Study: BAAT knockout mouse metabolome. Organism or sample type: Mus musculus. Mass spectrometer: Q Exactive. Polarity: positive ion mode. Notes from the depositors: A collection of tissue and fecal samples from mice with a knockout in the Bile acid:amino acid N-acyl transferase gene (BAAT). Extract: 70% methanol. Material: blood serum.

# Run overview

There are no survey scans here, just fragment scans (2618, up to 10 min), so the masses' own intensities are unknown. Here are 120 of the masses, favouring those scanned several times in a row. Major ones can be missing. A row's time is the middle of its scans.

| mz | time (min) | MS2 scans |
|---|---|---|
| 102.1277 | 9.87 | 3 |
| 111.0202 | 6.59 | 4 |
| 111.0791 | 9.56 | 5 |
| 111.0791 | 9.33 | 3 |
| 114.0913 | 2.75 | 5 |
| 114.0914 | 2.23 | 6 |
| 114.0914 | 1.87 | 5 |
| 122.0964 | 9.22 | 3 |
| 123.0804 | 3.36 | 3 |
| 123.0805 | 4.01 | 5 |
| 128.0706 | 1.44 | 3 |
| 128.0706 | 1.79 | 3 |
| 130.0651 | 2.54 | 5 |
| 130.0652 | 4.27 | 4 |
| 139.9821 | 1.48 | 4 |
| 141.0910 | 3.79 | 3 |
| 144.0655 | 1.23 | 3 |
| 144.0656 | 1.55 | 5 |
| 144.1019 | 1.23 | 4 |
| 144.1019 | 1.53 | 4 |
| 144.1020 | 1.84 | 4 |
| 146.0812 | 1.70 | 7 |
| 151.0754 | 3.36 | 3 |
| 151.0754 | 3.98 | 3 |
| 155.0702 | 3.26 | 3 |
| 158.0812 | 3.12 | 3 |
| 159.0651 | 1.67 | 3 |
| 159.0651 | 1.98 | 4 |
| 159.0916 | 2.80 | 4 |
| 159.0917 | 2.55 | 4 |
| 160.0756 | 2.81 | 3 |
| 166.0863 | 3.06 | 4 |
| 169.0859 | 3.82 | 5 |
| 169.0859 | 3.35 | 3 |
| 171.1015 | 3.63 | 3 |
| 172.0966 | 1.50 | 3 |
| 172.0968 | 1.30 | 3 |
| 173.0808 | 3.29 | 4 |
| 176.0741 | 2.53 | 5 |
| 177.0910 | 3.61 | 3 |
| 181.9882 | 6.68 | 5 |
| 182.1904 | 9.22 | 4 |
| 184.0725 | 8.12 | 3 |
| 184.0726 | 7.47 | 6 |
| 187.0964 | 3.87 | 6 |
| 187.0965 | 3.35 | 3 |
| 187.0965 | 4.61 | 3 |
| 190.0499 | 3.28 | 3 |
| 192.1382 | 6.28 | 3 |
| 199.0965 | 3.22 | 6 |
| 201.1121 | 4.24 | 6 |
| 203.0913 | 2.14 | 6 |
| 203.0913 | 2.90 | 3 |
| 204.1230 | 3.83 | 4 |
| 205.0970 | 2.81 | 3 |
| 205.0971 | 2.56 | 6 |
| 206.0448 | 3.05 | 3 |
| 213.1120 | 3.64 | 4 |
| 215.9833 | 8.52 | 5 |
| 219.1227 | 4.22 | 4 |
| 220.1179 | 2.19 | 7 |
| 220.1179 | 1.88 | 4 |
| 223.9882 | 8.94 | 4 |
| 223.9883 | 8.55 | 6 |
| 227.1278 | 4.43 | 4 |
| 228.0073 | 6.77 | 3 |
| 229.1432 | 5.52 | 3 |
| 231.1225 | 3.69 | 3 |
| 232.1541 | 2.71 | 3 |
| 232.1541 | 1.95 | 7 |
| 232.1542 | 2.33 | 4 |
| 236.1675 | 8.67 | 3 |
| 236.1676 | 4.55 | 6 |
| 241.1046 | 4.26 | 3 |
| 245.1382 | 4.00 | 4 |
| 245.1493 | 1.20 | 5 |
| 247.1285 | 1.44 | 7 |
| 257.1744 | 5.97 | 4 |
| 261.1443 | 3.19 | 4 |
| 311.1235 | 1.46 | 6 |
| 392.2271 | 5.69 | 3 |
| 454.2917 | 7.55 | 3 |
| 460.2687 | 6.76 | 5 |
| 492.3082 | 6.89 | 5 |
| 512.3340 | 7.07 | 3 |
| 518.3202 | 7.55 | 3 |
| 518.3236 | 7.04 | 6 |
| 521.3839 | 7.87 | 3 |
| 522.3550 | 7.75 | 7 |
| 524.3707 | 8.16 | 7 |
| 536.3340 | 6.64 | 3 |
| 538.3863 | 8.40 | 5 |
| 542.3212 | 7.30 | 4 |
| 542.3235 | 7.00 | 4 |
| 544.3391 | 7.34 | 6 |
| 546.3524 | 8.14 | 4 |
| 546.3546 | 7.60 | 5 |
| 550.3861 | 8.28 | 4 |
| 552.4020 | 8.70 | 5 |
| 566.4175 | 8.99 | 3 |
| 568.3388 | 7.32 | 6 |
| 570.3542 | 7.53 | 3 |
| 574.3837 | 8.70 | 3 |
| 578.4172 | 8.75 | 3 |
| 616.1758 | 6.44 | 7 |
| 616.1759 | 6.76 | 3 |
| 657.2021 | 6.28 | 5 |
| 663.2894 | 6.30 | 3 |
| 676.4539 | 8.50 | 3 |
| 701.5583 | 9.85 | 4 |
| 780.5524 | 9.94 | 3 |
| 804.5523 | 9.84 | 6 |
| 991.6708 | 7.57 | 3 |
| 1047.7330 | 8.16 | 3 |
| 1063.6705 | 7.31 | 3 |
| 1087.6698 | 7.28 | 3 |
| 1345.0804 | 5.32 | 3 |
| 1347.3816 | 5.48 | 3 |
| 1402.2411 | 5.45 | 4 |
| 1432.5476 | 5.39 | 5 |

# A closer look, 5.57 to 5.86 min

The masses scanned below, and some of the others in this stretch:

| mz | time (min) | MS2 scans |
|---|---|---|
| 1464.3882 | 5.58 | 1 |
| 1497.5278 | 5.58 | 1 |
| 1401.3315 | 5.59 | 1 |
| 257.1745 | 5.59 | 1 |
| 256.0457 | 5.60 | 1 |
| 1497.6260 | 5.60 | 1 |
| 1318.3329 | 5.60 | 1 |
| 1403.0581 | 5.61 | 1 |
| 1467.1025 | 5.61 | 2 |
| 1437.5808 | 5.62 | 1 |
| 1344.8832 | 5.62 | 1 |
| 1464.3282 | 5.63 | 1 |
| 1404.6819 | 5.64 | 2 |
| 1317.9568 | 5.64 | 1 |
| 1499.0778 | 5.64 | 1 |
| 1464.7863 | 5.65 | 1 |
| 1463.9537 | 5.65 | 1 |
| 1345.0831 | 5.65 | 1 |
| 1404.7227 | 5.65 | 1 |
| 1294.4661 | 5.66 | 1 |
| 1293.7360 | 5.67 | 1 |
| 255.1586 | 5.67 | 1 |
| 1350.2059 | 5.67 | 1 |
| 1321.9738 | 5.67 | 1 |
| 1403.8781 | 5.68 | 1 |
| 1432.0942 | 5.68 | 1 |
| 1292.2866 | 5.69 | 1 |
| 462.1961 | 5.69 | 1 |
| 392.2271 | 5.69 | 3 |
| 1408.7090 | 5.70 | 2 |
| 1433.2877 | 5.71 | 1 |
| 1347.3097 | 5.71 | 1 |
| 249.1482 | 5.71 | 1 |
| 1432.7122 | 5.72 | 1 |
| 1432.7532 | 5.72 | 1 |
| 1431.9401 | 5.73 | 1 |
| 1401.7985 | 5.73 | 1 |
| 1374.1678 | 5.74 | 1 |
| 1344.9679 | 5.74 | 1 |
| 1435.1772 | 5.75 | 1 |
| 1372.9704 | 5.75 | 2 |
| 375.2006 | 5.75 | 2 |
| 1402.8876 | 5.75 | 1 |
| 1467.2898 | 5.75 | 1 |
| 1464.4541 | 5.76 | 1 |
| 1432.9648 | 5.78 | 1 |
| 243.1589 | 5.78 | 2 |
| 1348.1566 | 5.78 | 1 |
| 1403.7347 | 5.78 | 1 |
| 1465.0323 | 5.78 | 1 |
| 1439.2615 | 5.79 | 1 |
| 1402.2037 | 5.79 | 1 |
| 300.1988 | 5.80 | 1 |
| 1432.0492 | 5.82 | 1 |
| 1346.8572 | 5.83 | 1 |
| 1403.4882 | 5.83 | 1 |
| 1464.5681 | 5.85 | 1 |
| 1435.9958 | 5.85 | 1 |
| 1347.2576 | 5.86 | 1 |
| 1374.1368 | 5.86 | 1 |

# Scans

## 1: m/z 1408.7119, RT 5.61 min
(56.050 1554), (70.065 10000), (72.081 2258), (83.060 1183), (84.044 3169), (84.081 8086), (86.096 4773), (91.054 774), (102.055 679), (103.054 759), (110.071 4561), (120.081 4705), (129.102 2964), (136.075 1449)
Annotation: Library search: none. Formula: undetermined. Low-mass fragments fit 136.075 C8H10NO+, 129.102 C6H13N2O+, 120.081 C8H10N+, 110.071 C5H8N3+, 103.054 C8H7+, 102.055 C4H8NO2+, 91.054 C7H7+, 86.096 C5H12N+, 84.081 C5H10N+, 84.044 C4H6NO+, 83.060 C4H7N2+, 72.081 C4H10N+, 70.065 C4H8N+, 56.050 C3H6N+. Possible markers: 120.081 (phenylalanine immonium), 110.071 (histidine immonium), 86.096 (leucine or isoleucine immonium).

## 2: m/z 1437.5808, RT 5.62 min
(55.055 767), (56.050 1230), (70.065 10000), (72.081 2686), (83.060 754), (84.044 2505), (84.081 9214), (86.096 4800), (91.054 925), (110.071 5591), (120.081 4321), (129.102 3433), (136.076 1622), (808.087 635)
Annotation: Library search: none. Formula: undetermined. Low-mass fragments fit 136.076 C8H10NO+, 129.102 C6H13N2O+, 120.081 C8H10N+, 110.071 C5H8N3+, 91.054 C7H7+, 86.096 C5H12N+, 84.081 C5H10N+, 84.044 C4H6NO+, 83.060 C4H7N2+, 72.081 C4H10N+, 70.065 C4H8N+, 56.050 C3H6N+, 55.055 C4H7+. Possible markers: 136.076 (tyrosine immonium), 120.081 (phenylalanine immonium), 110.071 (histidine immonium).

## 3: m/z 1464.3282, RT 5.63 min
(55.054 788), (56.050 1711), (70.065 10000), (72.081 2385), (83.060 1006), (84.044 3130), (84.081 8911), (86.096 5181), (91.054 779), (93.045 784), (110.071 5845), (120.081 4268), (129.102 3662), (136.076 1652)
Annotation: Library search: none. Formula: undetermined. Low-mass fragments fit 136.076 C8H10NO+, 129.102 C6H13N2O+, 120.081 C8H10N+, 110.071 C5H8N3+, 93.045 C5H5N2+, 91.054 C7H7+, 86.096 C5H12N+, 84.081 C5H10N+, 84.044 C4H6NO+, 83.060 C4H7N2+, 72.081 C4H10N+, 70.065 C4H8N+, 56.050 C3H6N+, 55.054 C4H7+. Possible markers: 136.076 (tyrosine immonium), 120.081 (phenylalanine immonium), 110.071 (histidine immonium).

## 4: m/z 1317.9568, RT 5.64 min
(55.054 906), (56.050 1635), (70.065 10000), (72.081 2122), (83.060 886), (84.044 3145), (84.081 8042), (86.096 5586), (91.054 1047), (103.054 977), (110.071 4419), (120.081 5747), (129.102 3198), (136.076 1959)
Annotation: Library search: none. Formula: undetermined. Low-mass fragments fit 136.076 C8H10NO+, 129.102 C6H13N2O+, 120.081 C8H10N+, 110.071 C5H8N3+, 103.054 C8H7+, 91.054 C7H7+, 86.096 C5H12N+, 84.081 C5H10N+, 84.044 C4H6NO+, 83.060 C4H7N2+, 72.081 C4H10N+, 70.065 C4H8N+, 56.050 C3H6N+, 55.054 C4H7+. Possible markers: 136.076 (tyrosine immonium), 120.081 (phenylalanine immonium), 110.071 (histidine immonium).

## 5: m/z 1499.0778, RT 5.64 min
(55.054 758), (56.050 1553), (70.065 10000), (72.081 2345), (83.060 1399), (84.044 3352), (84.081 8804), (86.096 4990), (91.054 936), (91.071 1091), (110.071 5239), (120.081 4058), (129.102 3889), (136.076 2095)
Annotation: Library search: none. Formula: undetermined. Low-mass fragments fit 136.076 C8H10NO+, 129.102 C6H13N2O+, 120.081 C8H10N+, 110.071 C5H8N3+, 91.054 C7H7+, 86.096 C5H12N+, 84.081 C5H10N+, 84.044 C4H6NO+, 83.060 C4H7N2+, 72.081 C4H10N+, 70.065 C4H8N+, 56.050 C3H6N+, 55.054 C4H7+. Possible markers: 136.076 (tyrosine immonium), 120.081 (phenylalanine immonium), 110.071 (histidine immonium).

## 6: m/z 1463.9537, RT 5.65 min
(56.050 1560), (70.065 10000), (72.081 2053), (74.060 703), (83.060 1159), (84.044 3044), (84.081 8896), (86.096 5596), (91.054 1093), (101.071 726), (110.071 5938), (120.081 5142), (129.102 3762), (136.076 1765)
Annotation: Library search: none. Formula: undetermined. Low-mass fragments fit 136.076 C8H10NO+, 129.102 C6H13N2O+, 120.081 C8H10N+, 110.071 C5H8N3+, 101.071 C4H9N2O+, 91.054 C7H7+, 86.096 C5H12N+, 84.081 C5H10N+, 84.044 C4H6NO+, 83.060 C4H7N2+, 74.060 C3H8NO+, 72.081 C4H10N+, 70.065 C4H8N+, 56.050 C3H6N+. Possible markers: 136.076 (tyrosine immonium), 120.081 (phenylalanine immonium), 110.071 (histidine immonium).

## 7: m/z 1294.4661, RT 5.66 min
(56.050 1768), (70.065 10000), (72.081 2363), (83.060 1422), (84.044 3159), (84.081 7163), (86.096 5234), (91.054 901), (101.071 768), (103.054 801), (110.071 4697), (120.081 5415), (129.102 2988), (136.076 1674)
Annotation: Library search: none. Formula: undetermined. Low-mass fragments fit 136.076 C8H10NO+, 129.102 C6H13N2O+, 120.081 C8H10N+, 110.071 C5H8N3+, 103.054 C8H7+, 101.071 C4H9N2O+, 91.054 C7H7+, 86.096 C5H12N+, 84.081 C5H10N+, 84.044 C4H6NO+, 83.060 C4H7N2+, 72.081 C4H10N+, 70.065 C4H8N+, 56.050 C3H6N+. Possible markers: 136.076 (tyrosine immonium), 120.081 (phenylalanine immonium), 110.071 (histidine immonium).

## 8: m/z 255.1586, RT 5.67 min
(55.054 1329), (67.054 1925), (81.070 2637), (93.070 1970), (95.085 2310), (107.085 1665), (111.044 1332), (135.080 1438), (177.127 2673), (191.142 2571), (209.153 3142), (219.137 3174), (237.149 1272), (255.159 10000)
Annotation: Composition C14H23O4+; not identified further.
Annotated peaks:
  255.159 C14H23O4+ (precursor)
  237.149 C14H21O3+
  219.137 C14H19O2+
  209.153 C13H21O2+
  191.142 C13H19O+
  177.127 C12H17O+
  135.080 C9H11O+
  111.044 C6H7O2+
  107.085 C8H11+
  95.085 C7H11+
  93.070 C7H9+
  81.070 C6H9+
  67.054 C5H7+
  55.054 C4H7+

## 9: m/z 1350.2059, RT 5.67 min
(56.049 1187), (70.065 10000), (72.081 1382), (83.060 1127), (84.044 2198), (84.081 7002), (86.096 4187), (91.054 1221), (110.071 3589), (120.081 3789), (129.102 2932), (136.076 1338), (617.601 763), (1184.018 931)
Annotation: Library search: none. Formula: undetermined. Low-mass fragments fit 136.076 C8H10NO+, 129.102 C6H13N2O+, 120.081 C8H10N+, 110.071 C5H8N3+, 91.054 C7H7+, 86.096 C5H12N+, 84.081 C5H10N+, 84.044 C4H6NO+, 83.060 C4H7N2+, 72.081 C4H10N+, 70.065 C4H8N+, 56.049 C3H6N+. Possible markers: 120.081 (phenylalanine immonium), 110.071 (histidine immonium), 86.096 (leucine or isoleucine immonium).

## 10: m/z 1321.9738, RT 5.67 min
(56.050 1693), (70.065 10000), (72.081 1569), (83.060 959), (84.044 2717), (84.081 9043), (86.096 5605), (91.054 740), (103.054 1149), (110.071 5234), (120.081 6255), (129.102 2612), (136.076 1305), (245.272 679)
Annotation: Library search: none. Formula: undetermined. Low-mass fragments fit 136.076 C8H10NO+, 129.102 C6H13N2O+, 120.081 C8H10N+, 110.071 C5H8N3+, 103.054 C8H7+, 91.054 C7H7+, 86.096 C5H12N+, 84.081 C5H10N+, 84.044 C4H6NO+, 83.060 C4H7N2+, 72.081 C4H10N+, 70.065 C4H8N+, 56.050 C3H6N+. Possible markers: 120.081 (phenylalanine immonium), 110.071 (histidine immonium), 86.096 (leucine or isoleucine immonium).

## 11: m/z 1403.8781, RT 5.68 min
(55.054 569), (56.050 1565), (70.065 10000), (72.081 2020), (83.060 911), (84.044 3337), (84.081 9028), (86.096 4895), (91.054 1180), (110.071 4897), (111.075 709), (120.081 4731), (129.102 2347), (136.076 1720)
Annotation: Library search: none. Formula: undetermined. Low-mass fragments fit 136.076 C8H10NO+, 129.102 C6H13N2O+, 120.081 C8H10N+, 110.071 C5H8N3+, 91.054 C7H7+, 86.096 C5H12N+, 84.081 C5H10N+, 84.044 C4H6NO+, 83.060 C4H7N2+, 72.081 C4H10N+, 70.065 C4H8N+, 56.050 C3H6N+, 55.054 C4H7+. Possible markers: 136.076 (tyrosine immonium), 120.081 (phenylalanine immonium), 110.071 (histidine immonium).

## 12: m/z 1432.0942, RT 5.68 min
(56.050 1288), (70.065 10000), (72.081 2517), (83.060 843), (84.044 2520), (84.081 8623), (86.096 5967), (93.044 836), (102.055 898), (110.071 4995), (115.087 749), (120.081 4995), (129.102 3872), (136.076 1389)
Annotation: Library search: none. Formula: undetermined. Low-mass fragments fit 136.076 C8H10NO+, 129.102 C6H13N2O+, 120.081 C8H10N+, 115.087 C5H11N2O+, 110.071 C5H8N3+, 102.055 C4H8NO2+, 93.044 C5H5N2+, 86.096 C5H12N+, 84.081 C5H10N+, 84.044 C4H6NO+, 83.060 C4H7N2+, 72.081 C4H10N+, 70.065 C4H8N+, 56.050 C3H6N+. Possible markers: 120.081 (phenylalanine immonium), 110.071 (histidine immonium), 86.096 (leucine or isoleucine immonium).

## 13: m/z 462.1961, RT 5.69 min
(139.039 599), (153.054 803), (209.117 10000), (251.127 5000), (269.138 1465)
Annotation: C20H32NO11+; most likely C20H28O11 as [M+NH4]+. No structure assigned.
Annotated peaks:
  269.138 C14H21O5+
  251.127 C14H19O4+
  209.117 C12H17O3+
  153.054 C8H9O3+
  139.039 C7H7O3+

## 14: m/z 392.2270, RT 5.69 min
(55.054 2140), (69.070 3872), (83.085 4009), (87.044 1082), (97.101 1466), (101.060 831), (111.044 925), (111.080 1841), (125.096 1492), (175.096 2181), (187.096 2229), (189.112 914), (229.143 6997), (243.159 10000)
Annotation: C18H34NO8+; most likely C18H30O8 as [M+NH4]+. No structure assigned.
Possible structures for C18H30O8 [M+NH4]+ (probability):
  6-[6-(5-carboxypentanoyloxy)hexoxy]-6-oxohexanoic acid, O=C(O)CCCCC(=O)OCCCCCCOC(=O)CCCCC(=O)O (0.16)
  O=C(O)CCCCCCCC(=O)OCCCOC(=O)CCCCC(=O)O (in silico) (0.11)
  not listed (0.73)
Annotated peaks:
  243.159 C13H23O4+
  229.143 C12H21O4+
  189.112 C9H17O4+
  187.096 C9H15O4+
  175.096 C8H15O4+
  125.096 C8H13O+
  111.080 C7H11O+
  111.044 C6H7O2+
  101.060 C5H9O2+
  97.101 C7H13+
  87.044 C4H7O2+
  83.085 C6H11+
  69.070 C5H9+
  55.054 C4H7+

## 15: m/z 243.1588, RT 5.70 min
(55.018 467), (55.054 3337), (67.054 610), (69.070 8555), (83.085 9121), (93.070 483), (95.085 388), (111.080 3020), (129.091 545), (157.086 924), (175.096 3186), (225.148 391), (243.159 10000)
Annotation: Composition C13H23O4+; not identified further.
Annotated peaks:
  243.159 C13H23O4+ (precursor)
  225.148 C13H21O3+
  175.096 C8H15O4+
  157.086 C8H13O3+
  129.091 C7H13O2+
  111.080 C7H11O+
  95.085 C7H11+
  93.070 C7H9+
  83.085 C6H11+
  69.070 C5H9+
  67.054 C5H7+
  55.054 C4H7+
  55.018 C3H3O+

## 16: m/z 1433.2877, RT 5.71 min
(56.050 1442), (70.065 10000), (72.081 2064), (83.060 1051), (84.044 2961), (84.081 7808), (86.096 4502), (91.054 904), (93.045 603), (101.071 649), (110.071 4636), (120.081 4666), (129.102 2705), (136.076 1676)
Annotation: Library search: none. Formula: undetermined. Low-mass fragments fit 136.076 C8H10NO+, 129.102 C6H13N2O+, 120.081 C8H10N+, 110.071 C5H8N3+, 101.071 C4H9N2O+, 93.045 C5H5N2+, 91.054 C7H7+, 86.096 C5H12N+, 84.081 C5H10N+, 84.044 C4H6NO+, 83.060 C4H7N2+, 72.081 C4H10N+, 70.065 C4H8N+, 56.050 C3H6N+. Possible markers: 136.076 (tyrosine immonium), 120.081 (phenylalanine immonium), 110.071 (histidine immonium).

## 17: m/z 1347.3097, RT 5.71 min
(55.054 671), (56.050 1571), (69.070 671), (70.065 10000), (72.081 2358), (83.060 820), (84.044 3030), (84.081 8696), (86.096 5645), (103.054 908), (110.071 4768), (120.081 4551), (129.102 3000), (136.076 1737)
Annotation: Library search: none. Formula: undetermined. Low-mass fragments fit 136.076 C8H10NO+, 129.102 C6H13N2O+, 120.081 C8H10N+, 110.071 C5H8N3+, 103.054 C8H7+, 86.096 C5H12N+, 84.081 C5H10N+, 84.044 C4H6NO+, 83.060 C4H7N2+, 72.081 C4H10N+, 70.065 C4H8N+, 69.070 C5H9+, 56.050 C3H6N+, 55.054 C4H7+. Possible markers: 136.076 (tyrosine immonium), 120.081 (phenylalanine immonium), 110.071 (histidine immonium).

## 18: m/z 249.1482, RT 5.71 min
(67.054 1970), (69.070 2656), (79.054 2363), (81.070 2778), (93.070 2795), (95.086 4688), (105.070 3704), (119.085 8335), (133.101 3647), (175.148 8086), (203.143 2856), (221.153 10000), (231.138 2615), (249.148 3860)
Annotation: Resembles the [M+H]+ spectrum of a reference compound (CC(C(=O)O)=C1CCC2(C)CCC(O)C(C)C2C1=O, m/z 267.1591); the precursor differs by -H2O. That gives C15H21O3+. The formula is firmer than the structure.
Annotated peaks:
  249.148 C15H21O3+ (precursor)
  231.138 C15H19O2+
  221.153 C14H21O2+
  203.143 C14H19O+
  175.148 C13H19+
  133.101 C10H13+
  119.085 C9H11+
  105.070 C8H9+
  95.086 C7H11+
  93.070 C7H9+
  81.070 C6H9+
  79.054 C6H7+
  69.070 C5H9+
  67.054 C5H7+

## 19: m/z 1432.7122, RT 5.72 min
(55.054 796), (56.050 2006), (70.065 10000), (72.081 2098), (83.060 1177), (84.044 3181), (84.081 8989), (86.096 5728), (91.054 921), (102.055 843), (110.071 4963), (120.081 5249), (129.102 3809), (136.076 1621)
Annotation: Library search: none. Formula: undetermined. Low-mass fragments fit 136.076 C8H10NO+, 129.102 C6H13N2O+, 120.081 C8H10N+, 110.071 C5H8N3+, 102.055 C4H8NO2+, 91.054 C7H7+, 86.096 C5H12N+, 84.081 C5H10N+, 84.044 C4H6NO+, 83.060 C4H7N2+, 72.081 C4H10N+, 70.065 C4H8N+, 56.050 C3H6N+, 55.054 C4H7+. Possible markers: 136.076 (tyrosine immonium), 120.081 (phenylalanine immonium), 110.071 (histidine immonium).

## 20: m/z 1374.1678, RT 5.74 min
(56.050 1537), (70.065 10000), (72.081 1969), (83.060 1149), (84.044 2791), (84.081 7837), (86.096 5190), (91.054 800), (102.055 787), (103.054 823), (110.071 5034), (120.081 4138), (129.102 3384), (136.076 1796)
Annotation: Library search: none. Formula: undetermined. Low-mass fragments fit 136.076 C8H10NO+, 129.102 C6H13N2O+, 120.081 C8H10N+, 110.071 C5H8N3+, 103.054 C8H7+, 102.055 C4H8NO2+, 91.054 C7H7+, 86.096 C5H12N+, 84.081 C5H10N+, 84.044 C4H6NO+, 83.060 C4H7N2+, 72.081 C4H10N+, 70.065 C4H8N+, 56.050 C3H6N+. Possible markers: 136.076 (tyrosine immonium), 120.081 (phenylalanine immonium), 110.071 (histidine immonium).

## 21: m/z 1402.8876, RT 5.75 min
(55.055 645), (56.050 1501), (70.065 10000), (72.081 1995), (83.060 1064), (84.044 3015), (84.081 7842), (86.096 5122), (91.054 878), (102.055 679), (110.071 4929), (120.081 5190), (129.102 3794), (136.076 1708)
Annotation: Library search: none. Formula: undetermined. Low-mass fragments fit 136.076 C8H10NO+, 129.102 C6H13N2O+, 120.081 C8H10N+, 110.071 C5H8N3+, 102.055 C4H8NO2+, 91.054 C7H7+, 86.096 C5H12N+, 84.081 C5H10N+, 84.044 C4H6NO+, 83.060 C4H7N2+, 72.081 C4H10N+, 70.065 C4H8N+, 56.050 C3H6N+, 55.055 C4H7+. Possible markers: 136.076 (tyrosine immonium), 120.081 (phenylalanine immonium), 110.071 (histidine immonium).

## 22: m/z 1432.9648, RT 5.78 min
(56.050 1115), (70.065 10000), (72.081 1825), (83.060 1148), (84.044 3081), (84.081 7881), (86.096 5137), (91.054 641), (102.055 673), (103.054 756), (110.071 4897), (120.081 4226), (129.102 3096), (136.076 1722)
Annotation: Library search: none. Formula: undetermined. Low-mass fragments fit 136.076 C8H10NO+, 129.102 C6H13N2O+, 120.081 C8H10N+, 110.071 C5H8N3+, 103.054 C8H7+, 102.055 C4H8NO2+, 91.054 C7H7+, 86.096 C5H12N+, 84.081 C5H10N+, 84.044 C4H6NO+, 83.060 C4H7N2+, 72.081 C4H10N+, 70.065 C4H8N+, 56.050 C3H6N+. Possible markers: 136.076 (tyrosine immonium), 120.081 (phenylalanine immonium), 110.071 (histidine immonium).

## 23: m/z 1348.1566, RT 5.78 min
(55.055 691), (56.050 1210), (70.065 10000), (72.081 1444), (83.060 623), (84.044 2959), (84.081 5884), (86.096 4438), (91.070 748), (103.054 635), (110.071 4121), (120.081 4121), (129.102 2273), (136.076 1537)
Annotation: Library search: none. Formula: undetermined. Low-mass fragments fit 136.076 C8H10NO+, 129.102 C6H13N2O+, 120.081 C8H10N+, 110.071 C5H8N3+, 103.054 C8H7+, 86.096 C5H12N+, 84.081 C5H10N+, 84.044 C4H6NO+, 83.060 C4H7N2+, 72.081 C4H10N+, 70.065 C4H8N+, 56.050 C3H6N+, 55.055 C4H7+. Possible markers: 136.076 (tyrosine immonium), 120.081 (phenylalanine immonium), 110.071 (histidine immonium).

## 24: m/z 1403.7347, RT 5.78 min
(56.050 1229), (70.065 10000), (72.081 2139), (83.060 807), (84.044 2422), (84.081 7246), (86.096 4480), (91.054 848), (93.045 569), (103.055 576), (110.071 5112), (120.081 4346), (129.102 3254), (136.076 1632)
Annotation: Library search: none. Formula: undetermined. Low-mass fragments fit 136.076 C8H10NO+, 129.102 C6H13N2O+, 120.081 C8H10N+, 110.071 C5H8N3+, 103.055 C8H7+, 93.045 C5H5N2+, 91.054 C7H7+, 86.096 C5H12N+, 84.081 C5H10N+, 84.044 C4H6NO+, 83.060 C4H7N2+, 72.081 C4H10N+, 70.065 C4H8N+, 56.050 C3H6N+. Possible markers: 136.076 (tyrosine immonium), 120.081 (phenylalanine immonium), 110.071 (histidine immonium).

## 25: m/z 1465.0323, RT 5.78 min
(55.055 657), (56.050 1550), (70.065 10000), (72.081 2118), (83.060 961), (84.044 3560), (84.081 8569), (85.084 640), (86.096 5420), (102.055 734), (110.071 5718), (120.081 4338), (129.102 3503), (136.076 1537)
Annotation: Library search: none. Formula: undetermined. Low-mass fragments fit 136.076 C8H10NO+, 129.102 C6H13N2O+, 120.081 C8H10N+, 110.071 C5H8N3+, 102.055 C4H8NO2+, 86.096 C5H12N+, 84.081 C5H10N+, 84.044 C4H6NO+, 83.060 C4H7N2+, 72.081 C4H10N+, 70.065 C4H8N+, 56.050 C3H6N+, 55.055 C4H7+. Possible markers: 136.076 (tyrosine immonium), 120.081 (phenylalanine immonium), 110.071 (histidine immonium).

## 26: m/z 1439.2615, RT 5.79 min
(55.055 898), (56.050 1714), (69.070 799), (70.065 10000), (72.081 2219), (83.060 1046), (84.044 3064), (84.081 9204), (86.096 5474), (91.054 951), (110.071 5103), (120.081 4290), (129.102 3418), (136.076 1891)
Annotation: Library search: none. Formula: undetermined. Low-mass fragments fit 136.076 C8H10NO+, 129.102 C6H13N2O+, 120.081 C8H10N+, 110.071 C5H8N3+, 91.054 C7H7+, 86.096 C5H12N+, 84.081 C5H10N+, 84.044 C4H6NO+, 83.060 C4H7N2+, 72.081 C4H10N+, 70.065 C4H8N+, 69.070 C5H9+, 56.050 C3H6N+. Possible markers: 136.076 (tyrosine immonium), 120.081 (phenylalanine immonium), 110.071 (histidine immonium).

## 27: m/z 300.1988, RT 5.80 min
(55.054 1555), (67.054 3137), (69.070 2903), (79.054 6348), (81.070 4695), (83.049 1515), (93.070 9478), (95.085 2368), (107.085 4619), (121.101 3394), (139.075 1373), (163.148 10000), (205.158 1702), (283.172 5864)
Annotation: Composition C16H30NO2S+; not identified further.
Annotated peaks:
  283.172 C16H27O2S+
  205.158 C14H21O+
  163.148 C12H19+
  139.075 C8H11O2+
  121.101 C9H13+
  107.085 C8H11+
  95.085 C7H11+
  93.070 C7H9+
  83.049 C5H7O+
  81.070 C6H9+
  79.054 C6H7+
  69.070 C5H9+
  67.054 C5H7+
  55.054 C4H7+

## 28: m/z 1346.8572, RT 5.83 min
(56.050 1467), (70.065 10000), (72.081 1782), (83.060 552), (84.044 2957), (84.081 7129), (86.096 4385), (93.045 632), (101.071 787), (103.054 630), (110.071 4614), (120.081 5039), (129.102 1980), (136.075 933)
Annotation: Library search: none. Formula: undetermined. Low-mass fragments fit 136.075 C8H10NO+, 129.102 C6H13N2O+, 120.081 C8H10N+, 110.071 C5H8N3+, 103.054 C8H7+, 101.071 C4H9N2O+, 93.045 C5H5N2+, 86.096 C5H12N+, 84.081 C5H10N+, 84.044 C4H6NO+, 83.060 C4H7N2+, 72.081 C4H10N+, 70.065 C4H8N+, 56.050 C3H6N+. Possible markers: 120.081 (phenylalanine immonium), 110.071 (histidine immonium), 86.096 (leucine or isoleucine immonium).

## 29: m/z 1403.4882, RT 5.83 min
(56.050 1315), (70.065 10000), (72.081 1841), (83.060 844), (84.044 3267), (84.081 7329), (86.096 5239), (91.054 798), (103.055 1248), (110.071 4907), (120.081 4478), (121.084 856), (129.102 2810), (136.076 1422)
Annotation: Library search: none. Formula: undetermined. Low-mass fragments fit 136.076 C8H10NO+, 129.102 C6H13N2O+, 120.081 C8H10N+, 110.071 C5H8N3+, 103.055 C8H7+, 91.054 C7H7+, 86.096 C5H12N+, 84.081 C5H10N+, 84.044 C4H6NO+, 83.060 C4H7N2+, 72.081 C4H10N+, 70.065 C4H8N+, 56.050 C3H6N+. Possible markers: 120.081 (phenylalanine immonium), 110.071 (histidine immonium), 86.096 (leucine or isoleucine immonium).

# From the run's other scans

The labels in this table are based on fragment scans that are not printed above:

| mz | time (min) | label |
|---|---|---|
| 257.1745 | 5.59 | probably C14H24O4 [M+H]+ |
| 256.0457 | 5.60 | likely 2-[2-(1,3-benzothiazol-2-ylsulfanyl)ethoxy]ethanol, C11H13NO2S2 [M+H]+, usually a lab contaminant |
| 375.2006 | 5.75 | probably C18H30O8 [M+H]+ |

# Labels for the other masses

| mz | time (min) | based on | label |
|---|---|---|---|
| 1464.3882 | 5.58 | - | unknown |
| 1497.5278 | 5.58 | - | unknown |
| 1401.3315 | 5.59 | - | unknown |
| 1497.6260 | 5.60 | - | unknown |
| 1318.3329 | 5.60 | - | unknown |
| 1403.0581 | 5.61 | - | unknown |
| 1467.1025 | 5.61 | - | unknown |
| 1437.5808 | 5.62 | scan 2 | unknown |
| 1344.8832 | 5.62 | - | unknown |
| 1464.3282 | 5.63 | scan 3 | unknown |
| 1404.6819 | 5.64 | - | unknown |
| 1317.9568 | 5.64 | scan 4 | unknown |
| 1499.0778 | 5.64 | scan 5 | unknown |
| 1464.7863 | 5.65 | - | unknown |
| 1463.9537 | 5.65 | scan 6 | unknown |
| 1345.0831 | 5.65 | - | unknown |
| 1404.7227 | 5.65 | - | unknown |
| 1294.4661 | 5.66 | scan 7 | unknown |
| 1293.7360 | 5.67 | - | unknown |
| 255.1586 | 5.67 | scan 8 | C14H23O4+ |
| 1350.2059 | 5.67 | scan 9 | unknown |
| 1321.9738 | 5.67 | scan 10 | unknown |
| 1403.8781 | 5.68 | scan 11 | unknown |
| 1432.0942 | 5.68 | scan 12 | unknown |
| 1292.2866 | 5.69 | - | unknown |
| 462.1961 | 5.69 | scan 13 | probably C20H28O11 [M+NH4]+ |
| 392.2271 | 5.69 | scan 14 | probably C18H30O8 [M+NH4]+ |
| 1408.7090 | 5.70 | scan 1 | unknown |
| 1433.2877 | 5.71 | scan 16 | unknown |
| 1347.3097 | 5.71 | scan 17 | unknown |
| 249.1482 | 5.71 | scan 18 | C15H21O3+ |
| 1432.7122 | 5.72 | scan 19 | unknown |
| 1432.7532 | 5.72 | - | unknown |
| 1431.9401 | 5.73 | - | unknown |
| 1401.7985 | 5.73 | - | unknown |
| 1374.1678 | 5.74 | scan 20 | unknown |
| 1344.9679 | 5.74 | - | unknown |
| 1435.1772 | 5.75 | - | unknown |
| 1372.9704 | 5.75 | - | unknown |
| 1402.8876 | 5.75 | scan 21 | unknown |
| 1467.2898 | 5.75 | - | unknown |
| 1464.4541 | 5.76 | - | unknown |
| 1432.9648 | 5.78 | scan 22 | unknown |
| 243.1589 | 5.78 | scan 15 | C13H23O4+ |
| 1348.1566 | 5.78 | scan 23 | unknown |
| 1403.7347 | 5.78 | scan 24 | unknown |
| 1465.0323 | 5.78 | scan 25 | unknown |
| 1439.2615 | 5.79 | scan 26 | unknown |
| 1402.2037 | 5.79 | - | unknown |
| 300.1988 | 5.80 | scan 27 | C16H30NO2S+ |
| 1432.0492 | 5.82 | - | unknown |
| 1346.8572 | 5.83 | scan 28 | unknown |
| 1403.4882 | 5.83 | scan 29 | unknown |
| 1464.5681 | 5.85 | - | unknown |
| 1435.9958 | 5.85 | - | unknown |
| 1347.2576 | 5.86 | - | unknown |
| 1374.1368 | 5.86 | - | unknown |